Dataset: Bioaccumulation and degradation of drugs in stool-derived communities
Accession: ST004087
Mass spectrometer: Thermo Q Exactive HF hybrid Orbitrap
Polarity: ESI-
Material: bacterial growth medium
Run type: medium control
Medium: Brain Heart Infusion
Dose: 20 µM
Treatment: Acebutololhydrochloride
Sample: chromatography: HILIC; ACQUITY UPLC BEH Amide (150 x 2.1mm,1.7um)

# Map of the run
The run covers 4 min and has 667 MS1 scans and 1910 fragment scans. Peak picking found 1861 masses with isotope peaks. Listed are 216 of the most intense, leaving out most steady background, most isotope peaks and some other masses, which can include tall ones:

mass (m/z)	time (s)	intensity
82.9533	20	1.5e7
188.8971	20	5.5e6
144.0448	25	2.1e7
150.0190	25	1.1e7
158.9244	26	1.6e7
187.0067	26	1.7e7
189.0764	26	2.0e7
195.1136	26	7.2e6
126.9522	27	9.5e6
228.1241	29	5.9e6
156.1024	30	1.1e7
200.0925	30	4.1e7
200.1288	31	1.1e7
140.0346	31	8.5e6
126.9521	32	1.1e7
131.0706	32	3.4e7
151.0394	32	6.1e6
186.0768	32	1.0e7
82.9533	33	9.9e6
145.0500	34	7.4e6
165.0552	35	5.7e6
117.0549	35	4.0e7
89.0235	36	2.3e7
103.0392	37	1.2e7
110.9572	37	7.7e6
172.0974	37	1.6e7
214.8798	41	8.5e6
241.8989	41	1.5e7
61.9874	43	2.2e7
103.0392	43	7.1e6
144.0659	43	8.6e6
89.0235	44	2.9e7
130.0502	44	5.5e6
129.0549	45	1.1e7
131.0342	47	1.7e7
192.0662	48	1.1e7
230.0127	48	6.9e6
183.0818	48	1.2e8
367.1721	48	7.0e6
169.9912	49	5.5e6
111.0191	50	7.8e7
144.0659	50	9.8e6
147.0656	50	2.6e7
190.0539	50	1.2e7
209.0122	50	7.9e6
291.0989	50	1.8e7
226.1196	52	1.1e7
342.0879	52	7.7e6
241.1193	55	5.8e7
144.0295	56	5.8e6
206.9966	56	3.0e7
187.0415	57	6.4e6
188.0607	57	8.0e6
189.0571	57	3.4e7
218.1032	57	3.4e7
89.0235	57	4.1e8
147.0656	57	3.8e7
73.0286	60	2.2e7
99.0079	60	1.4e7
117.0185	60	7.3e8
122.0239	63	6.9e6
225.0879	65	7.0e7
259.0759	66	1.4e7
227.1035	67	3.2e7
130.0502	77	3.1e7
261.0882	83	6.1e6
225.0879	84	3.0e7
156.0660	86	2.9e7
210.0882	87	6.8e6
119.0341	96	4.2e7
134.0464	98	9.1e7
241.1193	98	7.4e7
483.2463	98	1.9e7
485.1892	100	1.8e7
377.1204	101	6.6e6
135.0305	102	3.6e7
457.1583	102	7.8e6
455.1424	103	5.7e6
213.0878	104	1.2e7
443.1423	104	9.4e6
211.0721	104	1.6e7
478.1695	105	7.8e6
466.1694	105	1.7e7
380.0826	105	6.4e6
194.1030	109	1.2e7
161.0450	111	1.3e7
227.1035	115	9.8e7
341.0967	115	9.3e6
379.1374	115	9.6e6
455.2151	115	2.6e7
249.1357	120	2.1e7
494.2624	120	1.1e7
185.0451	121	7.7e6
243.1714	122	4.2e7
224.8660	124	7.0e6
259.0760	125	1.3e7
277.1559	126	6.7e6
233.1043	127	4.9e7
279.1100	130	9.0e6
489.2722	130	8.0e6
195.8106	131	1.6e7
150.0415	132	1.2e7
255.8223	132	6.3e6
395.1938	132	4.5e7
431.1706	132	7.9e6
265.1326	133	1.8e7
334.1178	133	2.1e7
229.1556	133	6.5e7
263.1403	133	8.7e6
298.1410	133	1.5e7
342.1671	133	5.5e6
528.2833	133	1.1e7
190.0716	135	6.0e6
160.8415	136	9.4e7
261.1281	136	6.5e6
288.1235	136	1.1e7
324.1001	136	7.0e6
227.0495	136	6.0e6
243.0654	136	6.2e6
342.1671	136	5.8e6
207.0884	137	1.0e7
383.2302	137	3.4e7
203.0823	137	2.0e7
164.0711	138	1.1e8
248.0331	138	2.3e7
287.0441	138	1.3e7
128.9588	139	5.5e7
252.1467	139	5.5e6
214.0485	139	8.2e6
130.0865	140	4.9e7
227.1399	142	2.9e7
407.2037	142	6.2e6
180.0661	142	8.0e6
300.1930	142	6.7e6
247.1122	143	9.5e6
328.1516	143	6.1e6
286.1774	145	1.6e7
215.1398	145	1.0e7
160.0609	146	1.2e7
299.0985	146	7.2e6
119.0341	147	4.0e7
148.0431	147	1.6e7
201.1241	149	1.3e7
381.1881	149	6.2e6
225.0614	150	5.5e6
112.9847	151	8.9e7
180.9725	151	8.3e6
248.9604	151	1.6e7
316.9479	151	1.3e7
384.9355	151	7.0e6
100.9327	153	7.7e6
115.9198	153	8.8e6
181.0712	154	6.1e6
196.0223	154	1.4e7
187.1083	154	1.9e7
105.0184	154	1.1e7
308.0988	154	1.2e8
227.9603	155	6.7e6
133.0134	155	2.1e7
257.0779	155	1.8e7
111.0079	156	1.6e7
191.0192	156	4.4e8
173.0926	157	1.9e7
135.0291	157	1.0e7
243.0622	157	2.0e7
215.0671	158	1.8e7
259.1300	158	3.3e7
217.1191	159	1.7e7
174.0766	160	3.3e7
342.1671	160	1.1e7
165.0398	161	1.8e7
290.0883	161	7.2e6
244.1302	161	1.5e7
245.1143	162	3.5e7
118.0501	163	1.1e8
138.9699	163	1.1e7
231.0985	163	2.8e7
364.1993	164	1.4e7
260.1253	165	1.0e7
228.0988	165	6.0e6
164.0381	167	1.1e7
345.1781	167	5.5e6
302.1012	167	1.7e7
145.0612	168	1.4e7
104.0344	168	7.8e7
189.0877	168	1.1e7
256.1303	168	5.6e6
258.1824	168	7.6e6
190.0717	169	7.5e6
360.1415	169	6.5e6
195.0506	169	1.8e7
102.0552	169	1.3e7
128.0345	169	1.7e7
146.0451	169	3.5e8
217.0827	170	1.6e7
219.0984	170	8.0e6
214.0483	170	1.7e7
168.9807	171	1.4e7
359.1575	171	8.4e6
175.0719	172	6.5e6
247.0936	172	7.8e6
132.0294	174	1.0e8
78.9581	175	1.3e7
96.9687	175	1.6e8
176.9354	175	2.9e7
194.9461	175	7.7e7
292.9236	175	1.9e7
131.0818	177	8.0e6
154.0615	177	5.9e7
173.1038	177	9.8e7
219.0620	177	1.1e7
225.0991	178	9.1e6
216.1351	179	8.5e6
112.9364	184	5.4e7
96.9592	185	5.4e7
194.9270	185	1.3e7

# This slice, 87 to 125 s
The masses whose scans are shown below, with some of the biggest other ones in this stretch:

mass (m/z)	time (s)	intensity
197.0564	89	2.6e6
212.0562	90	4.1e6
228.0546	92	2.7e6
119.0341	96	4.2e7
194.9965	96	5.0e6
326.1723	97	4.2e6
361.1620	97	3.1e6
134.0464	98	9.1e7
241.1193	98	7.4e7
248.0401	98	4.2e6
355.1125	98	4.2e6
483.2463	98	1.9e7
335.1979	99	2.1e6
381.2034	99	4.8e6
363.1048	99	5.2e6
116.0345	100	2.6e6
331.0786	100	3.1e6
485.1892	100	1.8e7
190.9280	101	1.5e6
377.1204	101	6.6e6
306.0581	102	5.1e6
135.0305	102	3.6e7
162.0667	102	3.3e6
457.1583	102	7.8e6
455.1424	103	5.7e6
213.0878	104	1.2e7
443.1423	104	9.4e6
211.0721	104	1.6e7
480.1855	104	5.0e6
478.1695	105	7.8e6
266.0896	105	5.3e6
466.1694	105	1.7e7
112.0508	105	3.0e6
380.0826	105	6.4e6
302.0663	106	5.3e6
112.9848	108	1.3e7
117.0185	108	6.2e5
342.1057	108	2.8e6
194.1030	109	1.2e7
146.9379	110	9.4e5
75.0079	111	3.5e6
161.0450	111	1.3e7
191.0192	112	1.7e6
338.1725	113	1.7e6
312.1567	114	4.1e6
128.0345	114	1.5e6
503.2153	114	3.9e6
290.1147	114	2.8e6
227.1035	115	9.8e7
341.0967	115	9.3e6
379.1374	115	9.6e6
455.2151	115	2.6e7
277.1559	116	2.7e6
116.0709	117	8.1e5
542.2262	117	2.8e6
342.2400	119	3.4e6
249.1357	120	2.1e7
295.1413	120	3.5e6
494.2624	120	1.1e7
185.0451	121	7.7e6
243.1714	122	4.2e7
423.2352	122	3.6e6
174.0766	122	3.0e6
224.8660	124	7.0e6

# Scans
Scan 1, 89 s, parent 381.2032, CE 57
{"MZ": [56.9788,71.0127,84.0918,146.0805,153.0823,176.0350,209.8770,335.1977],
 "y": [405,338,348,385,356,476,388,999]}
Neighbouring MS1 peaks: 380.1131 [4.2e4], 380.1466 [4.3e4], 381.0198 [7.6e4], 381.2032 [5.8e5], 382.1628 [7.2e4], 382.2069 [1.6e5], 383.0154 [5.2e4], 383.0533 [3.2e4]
Tentative composition C19H29N2O6-.
Fragment ions: 335.1977 = C18H27N2O4- (CH2O2 lost); 176.0350 = C9H6NO3-; 146.0805 = C6H12NO3-; 71.0127 = C3H3O2-

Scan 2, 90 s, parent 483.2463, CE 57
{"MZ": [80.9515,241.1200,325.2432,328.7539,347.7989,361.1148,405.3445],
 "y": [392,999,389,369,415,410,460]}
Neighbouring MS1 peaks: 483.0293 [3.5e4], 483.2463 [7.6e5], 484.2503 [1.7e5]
Tentative composition C22H35N4O8-. A better scan would help confirm this. Some main peaks are unassigned, so the spectrum may be mixed.

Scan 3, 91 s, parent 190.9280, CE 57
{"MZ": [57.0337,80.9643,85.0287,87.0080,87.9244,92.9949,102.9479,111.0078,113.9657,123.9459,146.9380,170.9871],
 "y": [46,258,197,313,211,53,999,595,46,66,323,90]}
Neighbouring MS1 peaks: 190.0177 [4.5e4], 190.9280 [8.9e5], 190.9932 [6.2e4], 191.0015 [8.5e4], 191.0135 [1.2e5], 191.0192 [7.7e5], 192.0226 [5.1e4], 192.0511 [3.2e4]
Likely inorganic or metal-containing ion. The spectrum may be mixed.

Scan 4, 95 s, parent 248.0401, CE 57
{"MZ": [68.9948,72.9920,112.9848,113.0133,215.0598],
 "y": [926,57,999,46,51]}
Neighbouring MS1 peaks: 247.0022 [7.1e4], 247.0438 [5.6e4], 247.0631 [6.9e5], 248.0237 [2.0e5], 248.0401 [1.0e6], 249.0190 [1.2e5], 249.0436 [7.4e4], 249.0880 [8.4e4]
[M+CF3COO]- of C5H5N5; best candidate, uncertain: Adenine, Nc1nc[nH]c2ncnc1-2. Another ion of the same compound would help confirm this.
Fragment ions: 112.9848 = C2F3O2-; 68.9948 = CF3-

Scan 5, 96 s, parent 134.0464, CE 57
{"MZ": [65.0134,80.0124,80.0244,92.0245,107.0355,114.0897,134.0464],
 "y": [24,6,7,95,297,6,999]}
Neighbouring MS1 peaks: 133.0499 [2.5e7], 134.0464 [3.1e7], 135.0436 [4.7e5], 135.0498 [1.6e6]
Comes out with scan 4, and the two masses fit one molecule, C5H5N5, as [M+CF3COO]- there and [M-H]- here. [M-H]- of C5H5N5; best candidate, uncertain: Adenine, Nc1nc[nH]c2ncnc1-2. A better scan would help confirm this.
Fragment ions: 134.0464 = precursor; 107.0355 = C4H3N4- (HCN lost); 92.0245 = C4H2N3- (CH2N2 lost); 65.0134 = C3HN2- (C2H3N3 lost)
Candidates for C5H5N5 [M-H]-, with the chance of each: Adenine, Nc1nc[nH]c2ncnc1-2 (0.61); none of these (0.39)

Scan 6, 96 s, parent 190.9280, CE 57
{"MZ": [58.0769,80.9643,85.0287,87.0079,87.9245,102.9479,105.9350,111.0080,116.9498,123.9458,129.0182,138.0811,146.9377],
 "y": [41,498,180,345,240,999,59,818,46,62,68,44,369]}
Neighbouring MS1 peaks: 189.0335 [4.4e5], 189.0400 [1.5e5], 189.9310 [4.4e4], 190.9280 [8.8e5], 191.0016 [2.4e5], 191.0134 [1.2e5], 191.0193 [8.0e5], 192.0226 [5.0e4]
Likely inorganic or metal-containing ion. The spectrum may be mixed.

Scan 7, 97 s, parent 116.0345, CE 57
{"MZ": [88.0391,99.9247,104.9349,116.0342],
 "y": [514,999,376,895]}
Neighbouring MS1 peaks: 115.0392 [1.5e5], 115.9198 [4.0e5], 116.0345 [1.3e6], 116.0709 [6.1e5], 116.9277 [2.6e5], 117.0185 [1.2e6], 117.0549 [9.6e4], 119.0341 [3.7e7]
Ion formula C4H6NO3-; adduct and structure open. A better scan would help confirm this.

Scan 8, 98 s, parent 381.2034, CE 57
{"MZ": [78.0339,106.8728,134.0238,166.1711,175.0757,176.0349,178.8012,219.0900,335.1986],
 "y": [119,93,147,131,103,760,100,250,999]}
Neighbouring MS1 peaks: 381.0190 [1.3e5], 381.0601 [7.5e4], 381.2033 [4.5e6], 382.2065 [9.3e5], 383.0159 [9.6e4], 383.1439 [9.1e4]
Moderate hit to Acebutolol, CCCC(=O)Nc1ccc(OCC(O)CNC(C)C)c(C(C)=O)c1; C18H28N2O4 as [M+HCOO]-. The formula is firmer than the structure.
Fragment ions: 335.1986 = C18H27N2O4- (CH2O2 lost); 176.0349 = C9H6NO3-; 175.0757 = C11H11O2-; 134.0238 = C7H4NO2-

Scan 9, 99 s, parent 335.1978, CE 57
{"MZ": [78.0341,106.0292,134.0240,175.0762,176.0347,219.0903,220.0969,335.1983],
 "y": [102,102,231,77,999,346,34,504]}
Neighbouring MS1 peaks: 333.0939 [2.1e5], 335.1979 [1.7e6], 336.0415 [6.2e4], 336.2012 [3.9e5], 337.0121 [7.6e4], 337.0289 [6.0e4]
Comes out with scan 8, and together they fit one molecule, C18H28N2O4, as [M+HCOO]- there and [M-H]- here. Neutral formula C18H28N2O4 ([M-H]-); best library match Acebutolol, SMILES CCCC(=O)Nc1ccc(OCC(O)CNC(C)C)c(C(C)=O)c1.
Fragment ions: 335.1983 = precursor; 220.0969 = C12H14NO3- (piece *Oc1ccc(NC(=O)CCC)cc1C(C)=O); 219.0903 = C15H11N2-; 176.0347 = C9H6NO3-; 175.0762 = C11H11O2-; 134.0240 = C7H4NO2-; 106.0292 = C6H4NO-; 78.0341 = C5H4N-

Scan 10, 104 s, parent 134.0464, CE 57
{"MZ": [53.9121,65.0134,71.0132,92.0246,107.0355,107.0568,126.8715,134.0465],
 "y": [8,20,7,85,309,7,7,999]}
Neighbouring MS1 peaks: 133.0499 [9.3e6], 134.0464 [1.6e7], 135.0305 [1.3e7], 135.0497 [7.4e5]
Appears at about the same time as scan 4, and the two masses fit one molecule, C5H5N5, as [M+CF3COO]- there and [M-H]- here. [M-H]- of C5H5N5; best candidate, uncertain: Adenine, Nc1nc[nH]c2ncnc1-2. A better scan would help confirm this.
Fragment ions: 134.0465 = precursor; 107.0355 = C4H3N4- (HCN lost); 92.0246 = C4H2N3- (CH2N2 lost); 65.0134 = C3HN2- (C2H3N3 lost)
Candidates for C5H5N5 [M-H]-, with the chance of each: Adenine, Nc1nc[nH]c2ncnc1-2 (0.61); none of these (0.39)

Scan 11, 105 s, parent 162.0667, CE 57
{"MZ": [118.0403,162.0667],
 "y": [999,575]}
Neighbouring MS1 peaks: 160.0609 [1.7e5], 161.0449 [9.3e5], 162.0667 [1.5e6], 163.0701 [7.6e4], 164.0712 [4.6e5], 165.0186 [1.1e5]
Ion C8H8N3O-, likely [M-H]- of C8H9N3O; structure open. A better scan would help confirm this.
Fragment ions: 162.0667 = precursor; 118.0403 = C6H4N3- (C2H4O lost)

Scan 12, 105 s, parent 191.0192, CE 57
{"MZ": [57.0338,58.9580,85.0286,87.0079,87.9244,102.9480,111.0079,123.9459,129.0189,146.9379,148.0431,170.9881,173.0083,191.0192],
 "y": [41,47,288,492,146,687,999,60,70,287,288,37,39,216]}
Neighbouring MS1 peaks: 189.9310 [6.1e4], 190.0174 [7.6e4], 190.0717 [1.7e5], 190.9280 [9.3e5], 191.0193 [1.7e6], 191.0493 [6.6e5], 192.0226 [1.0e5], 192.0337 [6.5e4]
Likely Citric acid, O=C(O)CC(O)(CC(=O)O)C(=O)O (C6H8O7, [M-H]-). Class: Carboxylic acids and derivatives. The spectrum may be mixed.
Fragment ions: 191.0192 = precursor; 129.0189 = C5H5O4- (CH2O3 lost); 111.0079 = C5H3O3- (CH4O4 lost); 87.0079 = C3H3O3-; 85.0286 = C4H5O2-; 57.0338 = C3H5O-
Candidates for C6H8O7 [M-H]-, with the chance of each: Citric acid, O=C(O)CC(O)(CC(=O)O)C(=O)O (0.87); none of these (0.13)

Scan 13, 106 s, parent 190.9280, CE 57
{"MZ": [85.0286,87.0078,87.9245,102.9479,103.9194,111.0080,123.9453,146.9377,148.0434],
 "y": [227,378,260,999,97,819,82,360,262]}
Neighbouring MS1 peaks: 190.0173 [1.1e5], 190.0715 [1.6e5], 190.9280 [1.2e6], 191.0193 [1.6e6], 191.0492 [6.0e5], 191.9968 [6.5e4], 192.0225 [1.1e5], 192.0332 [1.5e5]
Likely inorganic or metal-containing ion. The spectrum may be mixed.

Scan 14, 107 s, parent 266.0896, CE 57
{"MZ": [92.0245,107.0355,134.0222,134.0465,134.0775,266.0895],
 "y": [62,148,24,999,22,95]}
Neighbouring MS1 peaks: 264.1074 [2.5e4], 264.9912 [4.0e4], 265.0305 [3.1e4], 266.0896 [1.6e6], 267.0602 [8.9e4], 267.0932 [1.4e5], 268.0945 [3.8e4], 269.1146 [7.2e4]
Likely Adenosine, Nc1ncnc2c1ncn2C1OC(CO)C(O)C1O (C10H13N5O4, [M-H]-).
Fragment ions: 266.0895 = precursor; 134.0465 = C5H4N5- deprotonated adenine; 92.0245 = C4H2N3-
Candidates for C10H13N5O4 [M-H]-, with the chance of each: Adenosine, Nc1ncnc2c1ncn2C1OC(CO)C(O)C1O (0.78); none of these (0.22)

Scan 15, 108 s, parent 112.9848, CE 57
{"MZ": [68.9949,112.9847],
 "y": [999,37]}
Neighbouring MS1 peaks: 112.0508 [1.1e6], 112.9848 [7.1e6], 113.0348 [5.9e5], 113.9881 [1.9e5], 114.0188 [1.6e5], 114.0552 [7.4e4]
[M-H]- of C2HF3O2; best candidate, uncertain: Trifluoroacetic acid, O=C(O)C(F)(F)F.
Fragment ions: 112.9847 = precursor; 68.9949 = CF3- (CO2 lost)
Candidates for C2HF3O2 [M-H]-, with the chance of each: Trifluoroacetic acid, O=C(O)C(F)(F)F (0.60); none of these (0.40)

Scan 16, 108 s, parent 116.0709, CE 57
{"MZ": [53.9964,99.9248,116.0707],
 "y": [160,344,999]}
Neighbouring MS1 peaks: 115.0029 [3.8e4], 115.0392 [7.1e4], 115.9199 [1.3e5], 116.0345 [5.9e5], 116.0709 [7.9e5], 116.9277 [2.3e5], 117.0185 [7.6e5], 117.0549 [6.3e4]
Tentative composition C5H10NO2-. A better scan would help confirm this.

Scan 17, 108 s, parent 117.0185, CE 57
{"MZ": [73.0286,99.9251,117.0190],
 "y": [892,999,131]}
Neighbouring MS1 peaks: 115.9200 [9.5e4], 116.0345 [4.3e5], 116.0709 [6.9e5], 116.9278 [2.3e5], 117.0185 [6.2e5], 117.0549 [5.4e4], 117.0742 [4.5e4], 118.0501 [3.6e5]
Likely Succinic acid, O=C(O)CCC(=O)O (C4H6O4, [M-H]-).

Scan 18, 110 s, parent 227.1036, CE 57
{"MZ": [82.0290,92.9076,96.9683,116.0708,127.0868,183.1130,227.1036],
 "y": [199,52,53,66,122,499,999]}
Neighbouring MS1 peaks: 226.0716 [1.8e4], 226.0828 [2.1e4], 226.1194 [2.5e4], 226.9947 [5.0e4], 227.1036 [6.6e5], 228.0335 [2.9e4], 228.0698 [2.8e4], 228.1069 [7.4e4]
Likely Pyroglutamylvaline, CC(C)C(NC(=O)C1CCC(=O)N1)C(=O)O or a close isomer (C10H16N2O4, [M-H]-).
Fragment ions: 227.1036 = precursor; 183.1130 = C9H15N2O2- (CO2 lost); 127.0868 = C6H11N2O-; 116.0708 = C5H10NO2-; 82.0290 = C4H4NO-

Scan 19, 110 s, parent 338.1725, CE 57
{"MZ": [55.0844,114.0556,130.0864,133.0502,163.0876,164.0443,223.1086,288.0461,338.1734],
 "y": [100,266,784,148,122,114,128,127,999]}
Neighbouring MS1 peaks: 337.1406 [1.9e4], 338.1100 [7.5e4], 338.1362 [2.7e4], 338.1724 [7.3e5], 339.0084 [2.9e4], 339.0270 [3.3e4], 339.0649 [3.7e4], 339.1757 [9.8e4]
Ion C16H24N3O5-, likely [M-H]- of C16H25N3O5; structure open. A better scan would help confirm this.
Fragment ions: 338.1734 = precursor; 223.1086 = C11H15N2O3-; 164.0443 = C7H6N3O2-; 163.0876 = C9H11N2O-; 133.0502 = C5H9O4-; 130.0864 = C6H12NO2-; 114.0556 = C5H8NO2-
Candidates for C16H25N3O5 [M-H]-, with the chance of each: CCC(C)C(NC(=O)C1CCCN1C(=O)C1CCC(=O)N1)C(=O)O (in silico) (0.06); CC(C)CC(NC(=O)C1CCCN1C(=O)C1CCC(=O)N1)C(=O)O (in silico) (0.04); none of these (0.90)

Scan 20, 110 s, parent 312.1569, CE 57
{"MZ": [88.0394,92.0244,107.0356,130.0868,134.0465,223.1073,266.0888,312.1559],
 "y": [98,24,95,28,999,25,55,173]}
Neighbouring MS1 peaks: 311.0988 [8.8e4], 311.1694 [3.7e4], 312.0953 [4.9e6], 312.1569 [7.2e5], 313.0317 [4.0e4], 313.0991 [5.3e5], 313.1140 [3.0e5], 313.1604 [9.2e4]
Ion C14H22N3O5-, likely [M-H]- of C14H23N3O5; structure open. A better scan would help confirm this. The spectrum may be mixed.
Fragment ions: 312.1559 = precursor; 134.0465 = C4H8NO4-; 107.0356 = C3H7O4-; 88.0394 = C3H6NO2-
Candidates for C14H23N3O5 [M-H]-, with the chance of each: CCC(C)C(NC(=O)C1CCC(=O)N1)C(=O)NC(C)C(=O)O (in silico) (0.09); CC(C)CC(NC(=O)C1CCC(=O)N1)C(=O)NC(C)C(=O)O (in silico) (0.04); none of these (0.87)

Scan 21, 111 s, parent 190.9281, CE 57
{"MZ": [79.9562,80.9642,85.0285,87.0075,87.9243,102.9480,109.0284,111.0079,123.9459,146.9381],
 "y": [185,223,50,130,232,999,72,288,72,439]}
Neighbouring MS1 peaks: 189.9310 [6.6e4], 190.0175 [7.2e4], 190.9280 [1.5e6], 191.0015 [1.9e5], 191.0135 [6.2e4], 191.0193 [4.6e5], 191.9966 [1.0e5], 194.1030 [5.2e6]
Likely inorganic or metal-containing ion.

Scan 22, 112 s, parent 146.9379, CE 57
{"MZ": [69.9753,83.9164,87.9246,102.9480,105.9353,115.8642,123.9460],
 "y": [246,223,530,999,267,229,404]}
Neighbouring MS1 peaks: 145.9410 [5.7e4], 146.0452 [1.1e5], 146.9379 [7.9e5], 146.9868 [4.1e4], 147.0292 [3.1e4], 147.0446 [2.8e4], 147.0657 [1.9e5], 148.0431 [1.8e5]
Reads as iron adduct ion (FeC2H3O4-).

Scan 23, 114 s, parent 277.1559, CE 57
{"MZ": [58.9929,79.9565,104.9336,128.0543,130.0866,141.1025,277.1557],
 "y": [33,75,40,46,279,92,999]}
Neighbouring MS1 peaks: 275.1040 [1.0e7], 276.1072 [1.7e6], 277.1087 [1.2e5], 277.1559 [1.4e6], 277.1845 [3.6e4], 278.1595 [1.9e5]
Tentatively H-Phe-Leu-OH, CC(C)CC(NC(=O)C(N)Cc1ccccc1)C(=O)O or a related isomer (C15H22N2O3, [M-H]-). Class: Carboxylic acids and derivatives. A better scan would help confirm this.
Fragment ions: 277.1557 = precursor; 141.1025 = C7H13N2O-; 130.0866 = C6H12NO2-
Candidates for C15H22N2O3 [M-H]-, with the chance of each: H-Phe-Leu-OH, CC(C)CC(NC(=O)C(N)Cc1ccccc1)C(=O)O (0.26); Phenylalanylisoleucine, CCC(C)C(NC(=O)C(N)Cc1ccccc1)C(=O)O (0.18); none of these (0.56)

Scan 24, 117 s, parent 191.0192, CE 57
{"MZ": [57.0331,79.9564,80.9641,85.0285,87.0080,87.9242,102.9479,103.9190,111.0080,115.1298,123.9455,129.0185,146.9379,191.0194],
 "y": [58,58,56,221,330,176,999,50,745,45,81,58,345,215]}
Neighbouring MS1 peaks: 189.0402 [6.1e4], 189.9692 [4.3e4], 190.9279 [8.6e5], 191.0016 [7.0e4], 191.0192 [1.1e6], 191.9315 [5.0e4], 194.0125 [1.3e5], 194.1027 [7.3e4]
Ion formula C6H7O7-; adduct and structure open. A better scan would help confirm this. Some main peaks are unassigned, so the spectrum may be mixed.

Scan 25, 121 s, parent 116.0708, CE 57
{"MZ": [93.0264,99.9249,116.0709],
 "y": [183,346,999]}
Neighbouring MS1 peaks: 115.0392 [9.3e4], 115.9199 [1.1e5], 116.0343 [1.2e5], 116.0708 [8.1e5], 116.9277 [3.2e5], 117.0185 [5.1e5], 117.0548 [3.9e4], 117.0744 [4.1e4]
Ion formula C5H10NO2-; adduct and structure open. A better scan would help confirm this.

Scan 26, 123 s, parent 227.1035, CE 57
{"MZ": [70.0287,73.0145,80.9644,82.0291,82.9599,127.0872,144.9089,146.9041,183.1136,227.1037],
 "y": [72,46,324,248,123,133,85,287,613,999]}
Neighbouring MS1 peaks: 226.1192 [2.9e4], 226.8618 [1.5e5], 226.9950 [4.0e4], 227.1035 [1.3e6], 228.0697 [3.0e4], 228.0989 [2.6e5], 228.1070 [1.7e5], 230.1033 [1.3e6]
Tentatively Pyroglutamylvaline, CC(C)C(NC(=O)C1CCC(=O)N1)C(=O)O or a related isomer (C10H16N2O4, [M-H]-). Class: Carboxylic acids and derivatives.
Fragment ions: 227.1037 = precursor; 183.1136 = C9H15N2O2- (CO2 lost); 127.0872 = C6H11N2O-; 82.0291 = C4H4NO-; 70.0287 = C3H4NO-

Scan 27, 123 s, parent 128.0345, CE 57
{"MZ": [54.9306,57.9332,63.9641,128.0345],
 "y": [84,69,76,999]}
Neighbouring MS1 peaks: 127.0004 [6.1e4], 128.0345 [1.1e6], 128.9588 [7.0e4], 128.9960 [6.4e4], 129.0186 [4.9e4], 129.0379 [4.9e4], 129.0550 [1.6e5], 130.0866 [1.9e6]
Tentative composition C5H6NO3-.

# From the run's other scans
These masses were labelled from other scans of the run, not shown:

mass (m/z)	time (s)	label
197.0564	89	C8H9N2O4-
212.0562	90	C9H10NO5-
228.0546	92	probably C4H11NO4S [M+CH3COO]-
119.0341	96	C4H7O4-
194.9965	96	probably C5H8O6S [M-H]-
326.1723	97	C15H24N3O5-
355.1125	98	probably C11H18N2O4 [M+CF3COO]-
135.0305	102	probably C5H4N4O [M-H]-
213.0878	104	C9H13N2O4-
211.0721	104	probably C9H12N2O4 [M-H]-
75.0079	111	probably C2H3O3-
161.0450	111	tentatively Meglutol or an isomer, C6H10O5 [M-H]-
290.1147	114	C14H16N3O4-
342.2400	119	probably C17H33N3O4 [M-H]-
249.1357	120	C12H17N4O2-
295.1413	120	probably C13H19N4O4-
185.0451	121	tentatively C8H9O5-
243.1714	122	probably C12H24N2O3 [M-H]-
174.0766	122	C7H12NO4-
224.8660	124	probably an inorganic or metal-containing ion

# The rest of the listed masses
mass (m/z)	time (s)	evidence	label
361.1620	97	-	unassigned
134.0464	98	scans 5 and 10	tentatively Adenine, C5H5N5 [M-H]-
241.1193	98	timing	probably [M-H]- of the molecule that gives 355.1125 (C11H18N2O4)
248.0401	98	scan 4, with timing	probably [M+CF3COO]- of the molecule that gives 134.0464 (tentatively Adenine)
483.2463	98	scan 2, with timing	probably [2M-H]- of the molecule that gives 355.1125 (C11H18N2O4)
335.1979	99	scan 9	putatively Acebutolol, C18H28N2O4 [M-H]-
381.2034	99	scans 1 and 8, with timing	probably [M+HCOO]- of the molecule that gives 335.1979 (putatively Acebutolol)
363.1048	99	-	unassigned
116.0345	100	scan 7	probably C4H6NO3-
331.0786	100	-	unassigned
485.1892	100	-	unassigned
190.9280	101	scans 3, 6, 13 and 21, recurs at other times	probably an inorganic or metal-containing ion (perhaps background, or a peak's tail)
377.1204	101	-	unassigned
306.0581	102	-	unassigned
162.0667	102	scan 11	probably C8H9N3O [M-H]-
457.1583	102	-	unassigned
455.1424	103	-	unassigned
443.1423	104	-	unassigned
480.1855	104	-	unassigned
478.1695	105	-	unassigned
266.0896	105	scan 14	likely Adenosine, C10H13N5O4 [M-H]-
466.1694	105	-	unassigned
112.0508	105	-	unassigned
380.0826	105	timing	probably [M+CF3COO]- of the molecule that gives 266.0896 (likely Adenosine)
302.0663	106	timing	probably [M+Cl]- of the molecule that gives 266.0896 (likely Adenosine)
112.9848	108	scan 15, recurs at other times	tentatively Trifluoroacetic acid, C2HF3O2 [M-H]-, usually a lab contaminant (perhaps background, or a peak's tail)
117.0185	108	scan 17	likely Succinic acid, C4H6O4 [M-H]-
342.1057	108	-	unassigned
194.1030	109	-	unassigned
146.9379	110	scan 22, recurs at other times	probably an iron adduct ion (perhaps background, or a peak's tail)
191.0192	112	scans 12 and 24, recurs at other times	likely Citric acid, C6H8O7 [M-H]- (the spectrum may be mixed) (perhaps background, or a peak's tail)
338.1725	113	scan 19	probably C16H25N3O5 [M-H]-
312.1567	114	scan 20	probably C14H23N3O5 [M-H]- (the spectrum may be mixed)
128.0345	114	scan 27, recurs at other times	tentatively C5H6NO3- (perhaps background, or a peak's tail)
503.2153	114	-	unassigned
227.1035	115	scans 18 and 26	likely Pyroglutamylvaline or an isomer, C10H16N2O4 [M-H]-
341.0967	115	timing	probably [M+CF3COO]- of the molecule that gives 227.1035 (likely Pyroglutamylvaline or an isomer)
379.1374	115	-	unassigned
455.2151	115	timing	probably [2M-H]- of the molecule that gives 227.1035 (likely Pyroglutamylvaline or an isomer)
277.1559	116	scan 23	tentatively H-Phe-Leu-OH or an isomer, C15H22N2O3 [M-H]-
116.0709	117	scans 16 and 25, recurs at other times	tentatively C5H10NO2- (perhaps background, or a peak's tail)
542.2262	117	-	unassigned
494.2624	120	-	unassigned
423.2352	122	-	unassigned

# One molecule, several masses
- At 98 s, 2 masses probably come from one molecule, tentatively Adenine (C5H5N5): 134.0464 [M-H]- and 248.0401 [M+CF3COO]-.
- At 98 s, 3 masses probably come from one molecule, C11H18N2O4: 355.1125 [M+CF3COO]-, 241.1193 [M-H]- and 483.2463 [2M-H]-.
- At 99 s, 2 masses probably come from one molecule, putatively Acebutolol (C18H28N2O4): 335.1979 [M-H]- and 381.2034 [M+HCOO]-.
- At 105 s, 3 masses probably come from one molecule, likely Adenosine (C10H13N5O4): 266.0896 [M-H]-, 302.0663 [M+Cl]- and 380.0826 [M+CF3COO]-.
- At 115 s, 3 masses probably come from one molecule, likely Pyroglutamylvaline or an isomer (C10H16N2O4): 227.1035 [M-H]-, 341.0967 [M+CF3COO]- and 455.2151 [2M-H]-.